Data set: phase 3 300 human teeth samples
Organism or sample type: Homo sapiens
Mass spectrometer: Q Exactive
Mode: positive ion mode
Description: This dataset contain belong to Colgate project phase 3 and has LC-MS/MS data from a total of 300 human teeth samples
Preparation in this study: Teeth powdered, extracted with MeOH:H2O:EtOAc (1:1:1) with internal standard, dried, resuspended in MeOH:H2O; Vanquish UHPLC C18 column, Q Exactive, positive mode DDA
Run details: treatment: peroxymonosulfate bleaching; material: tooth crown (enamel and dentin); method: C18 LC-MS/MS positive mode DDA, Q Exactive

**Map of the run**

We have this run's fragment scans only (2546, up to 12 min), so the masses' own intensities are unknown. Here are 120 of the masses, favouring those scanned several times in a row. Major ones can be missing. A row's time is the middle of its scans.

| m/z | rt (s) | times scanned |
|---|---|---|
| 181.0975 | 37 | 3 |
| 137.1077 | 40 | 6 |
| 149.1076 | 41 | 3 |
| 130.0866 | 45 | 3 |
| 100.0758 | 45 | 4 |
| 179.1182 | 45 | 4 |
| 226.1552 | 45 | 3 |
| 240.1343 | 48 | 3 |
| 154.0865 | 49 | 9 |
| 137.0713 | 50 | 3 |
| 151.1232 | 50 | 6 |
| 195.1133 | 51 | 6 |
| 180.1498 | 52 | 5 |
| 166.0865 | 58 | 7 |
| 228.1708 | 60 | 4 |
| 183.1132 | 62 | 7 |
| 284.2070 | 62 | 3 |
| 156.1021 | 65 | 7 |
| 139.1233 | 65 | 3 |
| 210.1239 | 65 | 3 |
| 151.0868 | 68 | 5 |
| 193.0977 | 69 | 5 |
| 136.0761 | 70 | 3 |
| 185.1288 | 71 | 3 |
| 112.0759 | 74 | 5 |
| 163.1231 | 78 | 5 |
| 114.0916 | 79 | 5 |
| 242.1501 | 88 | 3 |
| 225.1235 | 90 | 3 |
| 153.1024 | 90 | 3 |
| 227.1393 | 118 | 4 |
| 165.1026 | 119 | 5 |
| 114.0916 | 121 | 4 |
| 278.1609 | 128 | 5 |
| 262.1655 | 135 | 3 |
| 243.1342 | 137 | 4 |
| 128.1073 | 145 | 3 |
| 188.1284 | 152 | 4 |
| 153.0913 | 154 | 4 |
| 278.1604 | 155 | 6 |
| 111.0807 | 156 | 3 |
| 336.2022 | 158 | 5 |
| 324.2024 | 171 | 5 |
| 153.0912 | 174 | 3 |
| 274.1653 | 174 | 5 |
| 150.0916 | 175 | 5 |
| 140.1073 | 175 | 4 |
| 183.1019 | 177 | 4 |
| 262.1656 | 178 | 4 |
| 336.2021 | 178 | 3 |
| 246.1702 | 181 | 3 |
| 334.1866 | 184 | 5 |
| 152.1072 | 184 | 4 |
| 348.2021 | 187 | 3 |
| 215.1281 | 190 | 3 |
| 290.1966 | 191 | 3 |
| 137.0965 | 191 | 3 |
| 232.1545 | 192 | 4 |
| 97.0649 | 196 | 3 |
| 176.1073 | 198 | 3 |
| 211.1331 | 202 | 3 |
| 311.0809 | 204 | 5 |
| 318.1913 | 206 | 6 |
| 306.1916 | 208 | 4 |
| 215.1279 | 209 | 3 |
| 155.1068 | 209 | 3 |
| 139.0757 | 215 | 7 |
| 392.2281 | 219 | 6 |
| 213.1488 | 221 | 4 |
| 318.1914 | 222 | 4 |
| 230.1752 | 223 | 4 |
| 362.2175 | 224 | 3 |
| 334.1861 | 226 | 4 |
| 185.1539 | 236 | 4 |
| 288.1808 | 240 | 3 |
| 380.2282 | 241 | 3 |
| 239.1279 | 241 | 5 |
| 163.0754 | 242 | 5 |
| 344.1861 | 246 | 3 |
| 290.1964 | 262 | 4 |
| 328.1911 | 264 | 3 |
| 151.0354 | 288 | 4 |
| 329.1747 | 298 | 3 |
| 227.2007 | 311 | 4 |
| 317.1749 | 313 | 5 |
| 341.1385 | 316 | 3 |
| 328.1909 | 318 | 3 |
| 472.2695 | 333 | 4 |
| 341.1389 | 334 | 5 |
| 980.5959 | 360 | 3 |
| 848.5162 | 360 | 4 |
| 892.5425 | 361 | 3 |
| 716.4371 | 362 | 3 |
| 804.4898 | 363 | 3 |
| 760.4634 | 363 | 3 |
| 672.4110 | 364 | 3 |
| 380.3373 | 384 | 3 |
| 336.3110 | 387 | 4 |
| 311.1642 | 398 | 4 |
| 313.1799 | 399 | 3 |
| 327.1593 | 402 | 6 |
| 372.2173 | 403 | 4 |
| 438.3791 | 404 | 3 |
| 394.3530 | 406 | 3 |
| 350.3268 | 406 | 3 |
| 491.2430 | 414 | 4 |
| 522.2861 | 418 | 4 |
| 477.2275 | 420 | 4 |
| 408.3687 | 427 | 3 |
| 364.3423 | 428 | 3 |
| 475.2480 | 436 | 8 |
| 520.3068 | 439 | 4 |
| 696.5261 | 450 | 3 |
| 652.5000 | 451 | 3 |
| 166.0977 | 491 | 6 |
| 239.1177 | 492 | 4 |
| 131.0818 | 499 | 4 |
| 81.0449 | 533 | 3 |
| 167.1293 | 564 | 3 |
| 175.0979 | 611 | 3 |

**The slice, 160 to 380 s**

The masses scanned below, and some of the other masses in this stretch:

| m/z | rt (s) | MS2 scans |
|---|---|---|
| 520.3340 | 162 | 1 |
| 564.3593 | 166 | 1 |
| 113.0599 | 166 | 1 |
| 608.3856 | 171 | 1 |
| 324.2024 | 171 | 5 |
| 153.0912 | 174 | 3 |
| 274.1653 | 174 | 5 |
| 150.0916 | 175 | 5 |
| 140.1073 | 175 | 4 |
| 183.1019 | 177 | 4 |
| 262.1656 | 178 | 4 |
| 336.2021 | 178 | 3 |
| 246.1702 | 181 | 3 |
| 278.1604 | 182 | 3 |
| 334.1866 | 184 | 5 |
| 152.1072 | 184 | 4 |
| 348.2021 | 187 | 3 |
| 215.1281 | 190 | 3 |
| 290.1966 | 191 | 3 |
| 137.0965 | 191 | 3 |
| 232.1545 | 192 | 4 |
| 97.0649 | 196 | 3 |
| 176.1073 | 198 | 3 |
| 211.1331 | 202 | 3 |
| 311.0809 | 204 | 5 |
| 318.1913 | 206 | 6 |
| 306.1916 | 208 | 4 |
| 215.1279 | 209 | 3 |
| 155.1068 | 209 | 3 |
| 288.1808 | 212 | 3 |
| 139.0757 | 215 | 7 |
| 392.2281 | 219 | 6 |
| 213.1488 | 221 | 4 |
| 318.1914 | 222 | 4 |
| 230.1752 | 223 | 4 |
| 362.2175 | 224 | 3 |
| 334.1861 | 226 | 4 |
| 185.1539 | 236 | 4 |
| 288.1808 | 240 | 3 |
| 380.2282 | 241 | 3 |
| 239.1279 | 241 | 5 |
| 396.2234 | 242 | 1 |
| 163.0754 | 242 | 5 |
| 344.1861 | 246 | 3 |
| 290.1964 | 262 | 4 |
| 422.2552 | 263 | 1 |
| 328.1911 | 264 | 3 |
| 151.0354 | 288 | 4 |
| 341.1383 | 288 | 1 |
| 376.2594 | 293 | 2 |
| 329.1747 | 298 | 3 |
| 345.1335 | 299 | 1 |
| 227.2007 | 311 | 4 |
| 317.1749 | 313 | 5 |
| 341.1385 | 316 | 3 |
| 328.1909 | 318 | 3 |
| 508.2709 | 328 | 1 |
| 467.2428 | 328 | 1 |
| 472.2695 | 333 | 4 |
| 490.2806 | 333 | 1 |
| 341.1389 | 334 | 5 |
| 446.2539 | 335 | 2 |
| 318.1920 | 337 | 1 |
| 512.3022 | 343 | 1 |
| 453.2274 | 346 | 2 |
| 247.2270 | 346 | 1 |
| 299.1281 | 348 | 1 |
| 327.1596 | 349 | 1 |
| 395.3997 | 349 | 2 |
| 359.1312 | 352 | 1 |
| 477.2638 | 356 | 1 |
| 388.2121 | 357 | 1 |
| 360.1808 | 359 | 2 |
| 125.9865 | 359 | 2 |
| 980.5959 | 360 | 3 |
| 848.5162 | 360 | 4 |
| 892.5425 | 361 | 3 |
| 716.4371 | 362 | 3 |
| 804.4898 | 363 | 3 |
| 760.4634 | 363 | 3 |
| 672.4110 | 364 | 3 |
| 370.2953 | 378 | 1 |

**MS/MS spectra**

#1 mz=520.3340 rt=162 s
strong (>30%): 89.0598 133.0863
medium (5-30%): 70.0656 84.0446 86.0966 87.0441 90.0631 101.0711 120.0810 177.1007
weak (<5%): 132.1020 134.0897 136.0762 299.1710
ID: The ion is C22H50NO12+. Confidence 0.98. Class: Organooxygen compounds.
Peak formulas, by exact mass:
- 87.0441 = C4H7O2+
- 89.0598 = C4H9O2+
- 133.0863 = C6H13O3+
- 299.1710 = C12H27O8+

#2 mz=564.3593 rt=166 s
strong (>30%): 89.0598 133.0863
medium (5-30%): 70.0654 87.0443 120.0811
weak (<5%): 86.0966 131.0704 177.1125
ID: The ion is C24H54NO13+. Confidence 1.00. Class: Organooxygen compounds.
Peak formulas, by exact mass:
- 87.0443 = C4H7O2+
- 89.0598 = C4H9O2+
- 133.0863 = C6H13O3+
- 177.1125 = C8H17O4+

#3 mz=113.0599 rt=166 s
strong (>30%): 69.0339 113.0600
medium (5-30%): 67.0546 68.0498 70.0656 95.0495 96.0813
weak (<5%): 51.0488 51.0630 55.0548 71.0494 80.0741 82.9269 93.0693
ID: Mass differences fit H2O to 95.0495, C2H2O to 71.0494, CH2O2 to 67.0546. By mass alone: 95.0495 C6H7O+, 71.0494 C4H7O+, 69.0339 C4H5O+, 68.0498 C4H6N+, 67.0546 C5H7+, 55.0548 C4H7+. No confident formula. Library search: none.

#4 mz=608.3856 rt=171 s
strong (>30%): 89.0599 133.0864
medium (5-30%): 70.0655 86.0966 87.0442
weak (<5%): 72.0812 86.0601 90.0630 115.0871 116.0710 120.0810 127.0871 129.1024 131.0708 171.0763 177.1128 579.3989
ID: HO-PEG13-OH, OCCOCCOCCOCCOCCOCCOCCOCCOCCOCCOCCOCCOCCO; C26H54O14, [M+NH4]+. No standard was run. Confidence 0.94. Class: Organooxygen compounds.
Peak formulas, by exact mass:
- 87.0442 = C4H7O2+
- 89.0599 = C4H9O2+ from *CCOCCO
- 133.0864 = C6H13O3+ from *CCOCCOCCO
- 177.1128 = C8H17O4+ from *CCOCCOCCOCCO
Ranked candidates for C26H54O14 [M+NH4]+:
- HO-PEG13-OH, OCCOCCOCCOCCOCCOCCOCCOCCOCCOCCOCCOCCOCCO: 94%
- something else: 6%

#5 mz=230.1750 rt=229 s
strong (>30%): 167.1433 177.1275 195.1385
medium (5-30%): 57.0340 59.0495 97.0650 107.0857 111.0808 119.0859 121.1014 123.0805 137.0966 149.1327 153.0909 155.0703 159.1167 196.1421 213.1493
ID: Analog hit: 2-((1S)-1-Hydroxypentyl)-4-methoxy-2,3-dihydropyran-6-one | CCCCC(O)C1CC(OC)=CC(=O)O1 | [M+NH4]+ | delta -1.9793 | +CH2 -O. That gives C12H20O3 ([M+NH4]+). The link is tentative.
Peak formulas, by exact mass:
- 97.0650 = C6H9O+
- 107.0857 = C8H11+
- 111.0808 = C7H11O+
- 119.0859 = C9H11+
- 121.1014 = C9H13+
- 123.0805 = C8H11O+
- 137.0966 = C9H13O+
- 149.1327 = C11H17+
- 167.1433 = C11H19O+
- 177.1275 = C12H17O+
- 195.1385 = C12H19O2+
- 213.1493 = C12H21O3+

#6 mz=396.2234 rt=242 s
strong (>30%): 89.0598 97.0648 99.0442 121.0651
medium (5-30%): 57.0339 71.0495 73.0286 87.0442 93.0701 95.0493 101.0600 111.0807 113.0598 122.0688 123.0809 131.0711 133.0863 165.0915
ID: Tentative composition C17H34NO9+. This ion alone may not settle the call. Confidence 0.83.
Peak formulas, by exact mass:
- 57.0339 = C3H5O+
- 71.0495 = C4H7O+
- 73.0286 = C3H5O2+
- 87.0442 = C4H7O2+
- 89.0598 = C4H9O2+
- 93.0701 = C7H9+
- 95.0493 = C6H7O+
- 97.0648 = C6H9O+
- 99.0442 = C5H7O2+
- 101.0600 = C5H9O2+
- 111.0807 = C7H11O+
- 113.0598 = C6H9O2+
- 121.0651 = C8H9O+
- 123.0809 = C8H11O+
- 131.0711 = C6H11O3+
- 133.0863 = C6H13O3+
- 165.0915 = C10H13O2+

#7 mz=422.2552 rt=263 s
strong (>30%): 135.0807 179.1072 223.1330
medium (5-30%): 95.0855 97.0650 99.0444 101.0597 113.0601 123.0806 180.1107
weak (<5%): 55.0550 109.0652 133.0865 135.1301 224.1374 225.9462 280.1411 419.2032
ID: C23H36NO6+; most likely C23H32O6 as [M+NH4]+. No structure assigned. Confidence 0.95. Class: Benzene and substituted derivatives.
Peak formulas, by exact mass:
- 55.0550 = C4H7+
- 95.0855 = C7H11+
- 97.0650 = C6H9O+
- 99.0444 = C5H7O2+
- 101.0597 = C5H9O2+
- 109.0652 = C7H9O+
- 113.0601 = C6H9O2+
- 123.0806 = C8H11O+
- 135.0807 = C9H11O+
- 179.1072 = C11H15O2+
- 223.1330 = C13H19O3+
Ranked candidates for C23H32O6 [M+NH4]+:
- CC(C)(c1ccc(OCCOCCO)cc1)c1ccc(OCCOCCO)cc1: 18%
- CC(C)(c1ccc(OCCO)cc1)c1ccc(OCCOCCOCCO)cc1 (in silico): 18%
- something else: 64%

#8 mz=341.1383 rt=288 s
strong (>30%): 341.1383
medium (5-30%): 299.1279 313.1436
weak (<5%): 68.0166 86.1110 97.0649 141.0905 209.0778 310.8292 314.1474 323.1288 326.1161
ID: The ion is C20H21O5+. Confidence 0.98.
Peak formulas, by exact mass:
- 97.0649 = C6H9O+
- 141.0905 = C8H13O2+
- 299.1279 = C18H19O4+
- 313.1436 = C19H21O4+
- 323.1288 = C20H19O4+
- 326.1161 = C19H18O5+•
- 341.1383 = C20H21O5+ (precursor)

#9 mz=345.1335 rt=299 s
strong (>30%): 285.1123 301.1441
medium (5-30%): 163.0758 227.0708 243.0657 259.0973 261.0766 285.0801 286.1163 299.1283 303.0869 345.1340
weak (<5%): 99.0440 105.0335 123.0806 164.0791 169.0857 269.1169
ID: C19H21O6+; most likely C19H20O6 as [M+H]+. No structure assigned. Confidence 0.90.
Peak formulas, by exact mass:
- 105.0335 = C7H5O+
- 123.0806 = C8H11O+
- 163.0758 = C10H11O2+
- 169.0857 = C9H13O3+
- 227.0708 = C14H11O3+
- 243.0657 = C14H11O4+
- 259.0973 = C15H15O4+
- 261.0766 = C14H13O5+
- 285.1123 = C17H17O4+
- 299.1283 = C18H19O4+
- 301.1441 = C18H21O4+
- 303.0869 = C16H15O6+
- 345.1340 = C19H21O6+ (precursor)

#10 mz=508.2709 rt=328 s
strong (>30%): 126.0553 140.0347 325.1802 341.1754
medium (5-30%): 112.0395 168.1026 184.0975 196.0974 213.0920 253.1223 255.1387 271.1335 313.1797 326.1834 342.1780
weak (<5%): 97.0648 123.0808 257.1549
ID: Tentative composition C30H38NO6+. This ion alone may not settle the call. Confidence 0.59.
Peak formulas, by exact mass:
- 112.0395 = C5H6NO2+
- 126.0553 = C6H8NO2+
- 140.0347 = C6H6NO3+
- 168.1026 = C9H14NO2+
- 184.0975 = C9H14NO3+
- 196.0974 = C10H14NO3+
- 213.0920 = C14H13O2+
- 253.1223 = C17H17O2+
- 255.1387 = C17H19O2+
- 257.1549 = C17H21O2+
- 271.1335 = C17H19O3+
- 313.1797 = C20H25O3+
- 325.1802 = C21H25O3+
- 341.1754 = C21H25O4+

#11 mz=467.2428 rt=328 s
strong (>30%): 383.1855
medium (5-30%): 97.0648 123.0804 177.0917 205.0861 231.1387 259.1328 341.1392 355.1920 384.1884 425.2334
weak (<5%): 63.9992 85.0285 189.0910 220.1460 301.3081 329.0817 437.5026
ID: Tentative composition C28H35O6+. Confidence 0.84.
Peak formulas, by exact mass:
- 85.0285 = C4H5O2+
- 97.0648 = C6H9O+
- 123.0804 = C8H11O+
- 177.0917 = C11H13O2+
- 189.0910 = C12H13O2+
- 205.0861 = C12H13O3+
- 231.1387 = C15H19O2+
- 259.1328 = C16H19O3+
- 341.1392 = C20H21O5+
- 355.1920 = C22H27O4+
- 383.1855 = C23H27O5+
- 425.2334 = C26H33O5+

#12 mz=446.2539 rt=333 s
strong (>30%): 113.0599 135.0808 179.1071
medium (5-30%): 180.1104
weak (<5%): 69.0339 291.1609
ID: C25H36NO6+; most likely C25H32O6 as [M+NH4]+. No structure assigned. Confidence 0.98. Class: Benzene and substituted derivatives.
Peak formulas, by exact mass:
- 113.0599 = C6H9O2+
- 135.0808 = C9H11O+
- 179.1071 = C11H15O2+
Ranked candidates for C25H32O6 [M+NH4]+:
- C=C(C)C(=O)OCCOCCOc1ccc(C(C)(C)c2ccc(OCCO)cc2)cc1: 46%
- something else: 54%

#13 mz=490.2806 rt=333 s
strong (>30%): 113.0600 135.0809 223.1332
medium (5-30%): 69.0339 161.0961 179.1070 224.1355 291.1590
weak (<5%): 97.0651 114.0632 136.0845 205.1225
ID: C27H40NO7+; most likely C27H36O7 as [M+NH4]+. No structure assigned. Confidence 0.96. Class: Benzene and substituted derivatives.
Peak formulas, by exact mass:
- 69.0339 = C4H5O+
- 113.0600 = C6H9O2+
- 135.0809 = C9H11O+
- 161.0961 = C11H13O+
- 179.1070 = C11H15O2+
- 223.1332 = C13H19O3+
- 291.1590 = C17H23O4+

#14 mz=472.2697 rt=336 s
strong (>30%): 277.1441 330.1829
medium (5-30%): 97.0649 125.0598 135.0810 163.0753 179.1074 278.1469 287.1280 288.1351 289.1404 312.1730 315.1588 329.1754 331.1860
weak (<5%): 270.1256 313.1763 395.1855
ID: Tentative composition C27H38NO6+. Confidence 0.59.
Peak formulas, by exact mass:
- 97.0649 = C6H9O+
- 125.0598 = C7H9O2+
- 135.0810 = C9H11O+
- 163.0753 = C10H11O2+
- 179.1074 = C11H15O2+
- 277.1441 = C16H21O4+
- 287.1280 = C17H19O4+
- 312.1730 = C20H24O3+•
- 329.1754 = C20H25O4+
- 330.1829 = C20H26O4+•
- 395.1855 = C24H27O5+

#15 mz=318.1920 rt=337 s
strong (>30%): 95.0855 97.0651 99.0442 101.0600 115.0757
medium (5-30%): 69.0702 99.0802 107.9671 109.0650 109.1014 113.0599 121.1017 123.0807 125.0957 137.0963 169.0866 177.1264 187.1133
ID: C15H28NO6+; most likely C15H24O6 as [M+NH4]+. No structure assigned. Confidence 0.86.
Peak formulas, by exact mass:
- 69.0702 = C5H9+
- 95.0855 = C7H11+
- 97.0651 = C6H9O+
- 99.0442 = C5H7O2+
- 99.0802 = C6H11O+
- 101.0600 = C5H9O2+
- 109.0650 = C7H9O+
- 109.1014 = C8H13+
- 113.0599 = C6H9O2+
- 115.0757 = C6H11O2+
- 121.1017 = C9H13+
- 123.0807 = C8H11O+
- 125.0957 = C8H13O+
- 137.0963 = C9H13O+
- 169.0866 = C9H13O3+
Ranked candidates for C15H24O6 [M+NH4]+:
- CC=COC1C(C2COC(C)(C)O2)OC2OC(C)(C)OC21: 11%
- something else: 89%

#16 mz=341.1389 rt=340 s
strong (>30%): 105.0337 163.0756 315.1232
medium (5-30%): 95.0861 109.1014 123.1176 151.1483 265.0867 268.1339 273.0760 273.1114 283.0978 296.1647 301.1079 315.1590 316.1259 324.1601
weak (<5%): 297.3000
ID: Tentative composition C20H21O5+. Confidence 0.73.
Peak formulas, by exact mass:
- 95.0861 = C7H11+
- 105.0337 = C7H5O+
- 109.1014 = C8H13+
- 123.1176 = C9H15+
- 163.0756 = C10H11O2+
- 265.0867 = C17H13O3+
- 273.0760 = C15H13O5+
- 283.0978 = C17H15O4+
- 301.1079 = C17H17O5+
- 315.1232 = C18H19O5+

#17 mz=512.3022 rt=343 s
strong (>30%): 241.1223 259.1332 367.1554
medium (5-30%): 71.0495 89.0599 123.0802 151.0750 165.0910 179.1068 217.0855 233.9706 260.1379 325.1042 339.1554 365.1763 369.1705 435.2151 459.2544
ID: Tentative composition C30H42NO6+. Confidence 0.78.
Peak formulas, by exact mass:
- 71.0495 = C4H7O+
- 123.0802 = C8H11O+
- 151.0750 = C9H11O2+
- 165.0910 = C10H13O2+
- 179.1068 = C11H15O2+
- 217.0855 = C13H13O3+
- 241.1223 = C16H17O2+
- 259.1332 = C16H19O3+
- 365.1763 = C23H25O4+
- 367.1554 = C22H23O5+
- 369.1705 = C22H25O5+
- 459.2544 = C30H35O4+

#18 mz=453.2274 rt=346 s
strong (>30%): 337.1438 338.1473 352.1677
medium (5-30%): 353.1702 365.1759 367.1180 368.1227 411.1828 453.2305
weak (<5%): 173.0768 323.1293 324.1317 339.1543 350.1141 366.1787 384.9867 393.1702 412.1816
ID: C27H33O6+; most likely C27H32O6 as [M+H]+. No structure assigned. Confidence 0.89.
Peak formulas, by exact mass:
- 323.1293 = C20H19O4+
- 337.1438 = C21H21O4+
- 352.1677 = C22H24O4+•
- 365.1759 = C23H25O4+
- 367.1180 = C21H19O6+
- 393.1702 = C24H25O5+
- 453.2305 = C27H33O6+ (precursor)

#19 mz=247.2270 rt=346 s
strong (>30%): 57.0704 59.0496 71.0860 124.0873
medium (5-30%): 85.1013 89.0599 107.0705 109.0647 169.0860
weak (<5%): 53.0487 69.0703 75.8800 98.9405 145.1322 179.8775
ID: The ion is C14H31O3+. Confidence 0.99. Class: Organooxygen compounds.
Peak formulas, by exact mass:
- 57.0704 = C4H9+
- 59.0496 = C3H7O+
- 71.0860 = C5H11+
- 85.1013 = C6H13+
- 107.0705 = C4H11O3+

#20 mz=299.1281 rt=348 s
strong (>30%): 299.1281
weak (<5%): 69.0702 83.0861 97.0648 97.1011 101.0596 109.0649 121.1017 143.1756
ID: Tentative composition C18H19O4+. Confidence 0.85.
Peak formulas, by exact mass:
- 69.0702 = C5H9+
- 83.0861 = C6H11+
- 97.0648 = C6H9O+
- 97.1011 = C7H13+
- 101.0596 = C5H9O2+
- 109.0649 = C7H9O+
- 121.1017 = C9H13+
- 299.1281 = C18H19O4+ (precursor)

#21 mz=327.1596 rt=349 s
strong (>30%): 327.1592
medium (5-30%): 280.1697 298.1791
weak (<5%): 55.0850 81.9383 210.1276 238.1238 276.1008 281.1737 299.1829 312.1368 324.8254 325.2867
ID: Tentative composition C20H23O4+. A better scan would help confirm this.

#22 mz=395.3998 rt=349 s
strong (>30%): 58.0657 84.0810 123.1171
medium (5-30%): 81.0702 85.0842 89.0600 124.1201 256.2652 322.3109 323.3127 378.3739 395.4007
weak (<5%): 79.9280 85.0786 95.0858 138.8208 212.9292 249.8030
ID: Likely N-(2,2,6,6-tetramethylpiperidin-4-yl)hexadecanamide, CCCCCCCCCCCCCCCC(=O)NC1CC(C)(C)NC(C)(C)C1 or a close isomer (C25H50N2O, [M+H]+). Confidence 0.70. Class: Fatty Acyls.
Peak formulas, by exact mass:
- 58.0657 = C3H8N+
- 81.0702 = C6H9+
- 84.0810 = C5H10N+
- 123.1171 = C9H15+
- 322.3109 = C21H40NO+
- 378.3739 = C25H48NO+
- 395.4007 = C25H51N2O+ (precursor)

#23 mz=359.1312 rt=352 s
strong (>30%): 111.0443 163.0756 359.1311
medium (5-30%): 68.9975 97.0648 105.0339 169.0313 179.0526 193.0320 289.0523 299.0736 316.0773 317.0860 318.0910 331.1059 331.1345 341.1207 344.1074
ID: Tentative composition C20H23O4S+. Confidence 0.64.
Peak formulas, by exact mass:
- 68.9975 = C3HO2+
- 97.0648 = C6H9O+
- 105.0339 = C7H5O+
- 111.0443 = C6H7O2+
- 163.0756 = C10H11O2+
- 169.0313 = C8H9O2S+
- 179.0526 = C10H11OS+
- 193.0320 = C10H9O2S+
- 299.0736 = C17H15O3S+
- 316.0773 = C17H16O4S+•
- 341.1207 = C20H21O3S+
- 359.1311 = C20H23O4S+ (precursor)

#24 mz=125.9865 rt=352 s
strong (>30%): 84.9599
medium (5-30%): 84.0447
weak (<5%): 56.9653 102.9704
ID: Reads as calcium adduct ion (CaC3H4NO2+). Confidence 0.65.

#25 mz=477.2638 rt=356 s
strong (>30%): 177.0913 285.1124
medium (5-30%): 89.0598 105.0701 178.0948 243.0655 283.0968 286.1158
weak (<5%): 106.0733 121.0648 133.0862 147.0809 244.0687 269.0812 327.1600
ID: Tentative composition C30H37O5+. Confidence 0.55.
Peak formulas, by exact mass:
- 105.0701 = C8H9+
- 177.0913 = C11H13O2+
- 243.0655 = C14H11O4+
- 269.0812 = C16H13O4+
- 283.0968 = C17H15O4+
- 285.1124 = C17H17O4+
- 327.1600 = C20H23O4+

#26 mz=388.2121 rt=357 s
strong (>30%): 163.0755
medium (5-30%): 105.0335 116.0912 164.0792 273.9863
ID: Tentative composition C22H30NO5+. Confidence 0.90.
Peak formulas, by exact mass:
- 105.0335 = C7H5O+
- 163.0755 = C10H11O2+

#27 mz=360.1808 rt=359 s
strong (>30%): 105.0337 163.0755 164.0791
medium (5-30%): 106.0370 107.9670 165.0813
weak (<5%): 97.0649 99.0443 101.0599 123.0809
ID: Likely Di(propylene glycol) dibenzoate, CC(COCC(C)OC(=O)c1ccccc1)OC(=O)c1ccccc1 or a close isomer (C20H22O5, [M+NH4]+). Much of the strong signal is not assigned to this ion.

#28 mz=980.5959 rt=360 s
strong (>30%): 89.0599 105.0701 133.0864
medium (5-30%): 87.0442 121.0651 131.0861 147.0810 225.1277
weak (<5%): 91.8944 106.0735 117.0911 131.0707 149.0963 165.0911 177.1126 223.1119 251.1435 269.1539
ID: By mass alone: 133.0864 C6H13O3+, 131.0861 C10H11+, 121.0651 C8H9O+, 105.0701 C8H9+, 89.0599 C4H9O2+, 87.0442 C4H7O2+. Possible markers: 133.0864 (polyethylene glycol unit), 89.0599 (polyethylene glycol unit). No confident formula. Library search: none.

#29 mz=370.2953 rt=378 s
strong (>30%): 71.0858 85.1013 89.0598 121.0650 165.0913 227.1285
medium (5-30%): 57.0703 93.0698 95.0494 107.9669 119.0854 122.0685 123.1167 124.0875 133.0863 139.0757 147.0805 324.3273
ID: C21H40NO4+; most likely C21H36O4 as [M+NH4]+. No structure assigned. Confidence 0.94.
Peak formulas, by exact mass:
- 57.0703 = C4H9+
- 71.0858 = C5H11+
- 85.1013 = C6H13+
- 93.0698 = C7H9+
- 95.0494 = C6H7O+
- 119.0854 = C9H11+
- 121.0650 = C8H9O+
- 123.1167 = C9H15+
- 139.0757 = C8H11O2+
- 147.0805 = C10H11O+
- 165.0913 = C10H13O2+
- 227.1285 = C12H19O4+

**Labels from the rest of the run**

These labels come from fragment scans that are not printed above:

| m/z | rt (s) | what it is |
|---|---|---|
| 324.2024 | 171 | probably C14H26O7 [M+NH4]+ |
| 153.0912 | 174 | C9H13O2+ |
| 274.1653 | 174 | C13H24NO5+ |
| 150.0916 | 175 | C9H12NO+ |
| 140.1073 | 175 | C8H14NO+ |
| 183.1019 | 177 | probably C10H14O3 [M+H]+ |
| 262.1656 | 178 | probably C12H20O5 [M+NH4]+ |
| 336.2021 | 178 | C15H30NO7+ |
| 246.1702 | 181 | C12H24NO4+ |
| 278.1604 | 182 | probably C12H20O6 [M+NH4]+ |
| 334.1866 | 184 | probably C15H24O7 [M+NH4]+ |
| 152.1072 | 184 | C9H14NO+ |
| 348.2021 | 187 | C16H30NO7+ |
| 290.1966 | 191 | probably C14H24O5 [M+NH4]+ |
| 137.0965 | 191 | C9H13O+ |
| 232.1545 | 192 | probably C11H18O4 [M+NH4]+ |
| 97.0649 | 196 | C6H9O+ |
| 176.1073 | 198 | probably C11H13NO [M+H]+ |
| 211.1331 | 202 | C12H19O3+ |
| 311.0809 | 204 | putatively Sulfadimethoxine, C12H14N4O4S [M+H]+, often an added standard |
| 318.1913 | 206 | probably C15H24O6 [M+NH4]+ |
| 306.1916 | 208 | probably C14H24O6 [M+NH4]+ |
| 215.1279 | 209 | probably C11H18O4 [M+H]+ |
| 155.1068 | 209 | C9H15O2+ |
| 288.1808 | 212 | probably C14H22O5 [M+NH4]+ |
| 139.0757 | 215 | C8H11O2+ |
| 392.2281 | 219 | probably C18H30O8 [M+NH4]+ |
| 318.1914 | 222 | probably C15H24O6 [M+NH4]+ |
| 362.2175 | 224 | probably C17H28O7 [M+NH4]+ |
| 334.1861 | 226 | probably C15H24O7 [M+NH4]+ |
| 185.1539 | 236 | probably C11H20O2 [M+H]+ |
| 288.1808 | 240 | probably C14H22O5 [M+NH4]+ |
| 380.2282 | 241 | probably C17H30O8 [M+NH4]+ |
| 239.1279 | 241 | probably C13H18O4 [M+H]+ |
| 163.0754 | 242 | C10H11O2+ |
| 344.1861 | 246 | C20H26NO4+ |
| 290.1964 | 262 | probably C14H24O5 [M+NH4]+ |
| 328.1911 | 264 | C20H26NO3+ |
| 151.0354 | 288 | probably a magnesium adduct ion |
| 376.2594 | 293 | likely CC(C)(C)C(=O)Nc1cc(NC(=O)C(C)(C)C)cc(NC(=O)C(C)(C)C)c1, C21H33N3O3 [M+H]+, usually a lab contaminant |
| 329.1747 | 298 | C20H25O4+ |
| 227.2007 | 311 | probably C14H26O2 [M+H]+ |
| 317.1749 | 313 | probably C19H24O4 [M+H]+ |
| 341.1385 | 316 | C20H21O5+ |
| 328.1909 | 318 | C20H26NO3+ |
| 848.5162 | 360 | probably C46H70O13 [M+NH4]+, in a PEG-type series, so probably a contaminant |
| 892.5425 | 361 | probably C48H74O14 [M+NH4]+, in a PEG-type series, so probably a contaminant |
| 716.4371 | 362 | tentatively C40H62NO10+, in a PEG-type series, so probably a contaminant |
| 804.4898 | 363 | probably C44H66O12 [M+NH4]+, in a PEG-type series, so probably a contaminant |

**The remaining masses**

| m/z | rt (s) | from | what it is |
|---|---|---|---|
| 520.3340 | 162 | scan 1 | C22H50NO12+ |
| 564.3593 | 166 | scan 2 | C24H54NO13+ |
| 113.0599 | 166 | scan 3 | not assigned |
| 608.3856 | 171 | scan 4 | HO-PEG13-OH, C26H54O14 [M+NH4]+, usually a lab contaminant |
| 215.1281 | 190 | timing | probably [M+H]+ of the molecule that gives 232.1545 (C11H18O4) |
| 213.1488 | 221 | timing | probably [M+H]+ of the molecule that gives 230.1752 (C12H20O3) |
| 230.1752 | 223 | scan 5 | probably C12H20O3 [M+NH4]+ |
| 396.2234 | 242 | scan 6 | tentatively C17H34NO9+ |
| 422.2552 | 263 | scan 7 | probably C23H32O6 [M+NH4]+ |
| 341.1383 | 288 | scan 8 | C20H21O5+ |
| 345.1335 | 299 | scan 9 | probably C19H20O6 [M+H]+ |
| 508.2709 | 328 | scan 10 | tentatively C30H38NO6+ |
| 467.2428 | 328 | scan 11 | tentatively C28H35O6+ |
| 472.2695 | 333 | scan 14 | tentatively C27H38NO6+ |
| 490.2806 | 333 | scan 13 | probably C27H36O7 [M+NH4]+ |
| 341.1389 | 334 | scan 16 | tentatively C20H21O5+ |
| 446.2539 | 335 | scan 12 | probably C25H32O6 [M+NH4]+ |
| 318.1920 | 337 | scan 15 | probably C15H24O6 [M+NH4]+ |
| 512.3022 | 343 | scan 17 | tentatively C30H42NO6+ |
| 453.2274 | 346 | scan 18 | probably C27H32O6 [M+H]+ |
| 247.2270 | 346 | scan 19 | C14H31O3+ |
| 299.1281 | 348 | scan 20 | tentatively C18H19O4+ |
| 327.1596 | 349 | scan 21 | tentatively C20H23O4+ |
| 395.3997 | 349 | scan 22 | likely N-(2,2,6,6-tetramethylpiperidin-4-yl)hexadecanamide or an isomer, C25H50N2O [M+H]+, usually a lab contaminant |
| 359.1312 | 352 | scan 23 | tentatively C20H23O4S+ |
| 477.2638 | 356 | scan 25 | tentatively C30H37O5+ |
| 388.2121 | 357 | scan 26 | tentatively C22H30NO5+ |
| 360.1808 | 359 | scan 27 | likely Di(propylene glycol) dibenzoate or an isomer, C20H22O5 [M+NH4]+ (the spectrum may be mixed), usually a lab contaminant |
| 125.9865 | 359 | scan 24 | probably a calcium adduct ion |
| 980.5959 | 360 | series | probably an ethoxylated polymer, in a series 44.026 Da apart in neutral mass |
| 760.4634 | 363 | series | probably an ethoxylated polymer, in a series 44.026 Da apart in neutral mass |
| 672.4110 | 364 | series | probably an ethoxylated polymer, in a series 44.026 Da apart in neutral mass |
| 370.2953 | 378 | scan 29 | probably C21H36O4 [M+NH4]+ |

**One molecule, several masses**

- At 192 s, 2 masses probably come from one molecule, C11H18O4: 232.1545 [M+NH4]+ and 215.1281 [M+H]+.
- At 223 s, 2 masses probably come from one molecule, C12H20O3: 230.1752 [M+NH4]+ and 213.1488 [M+H]+.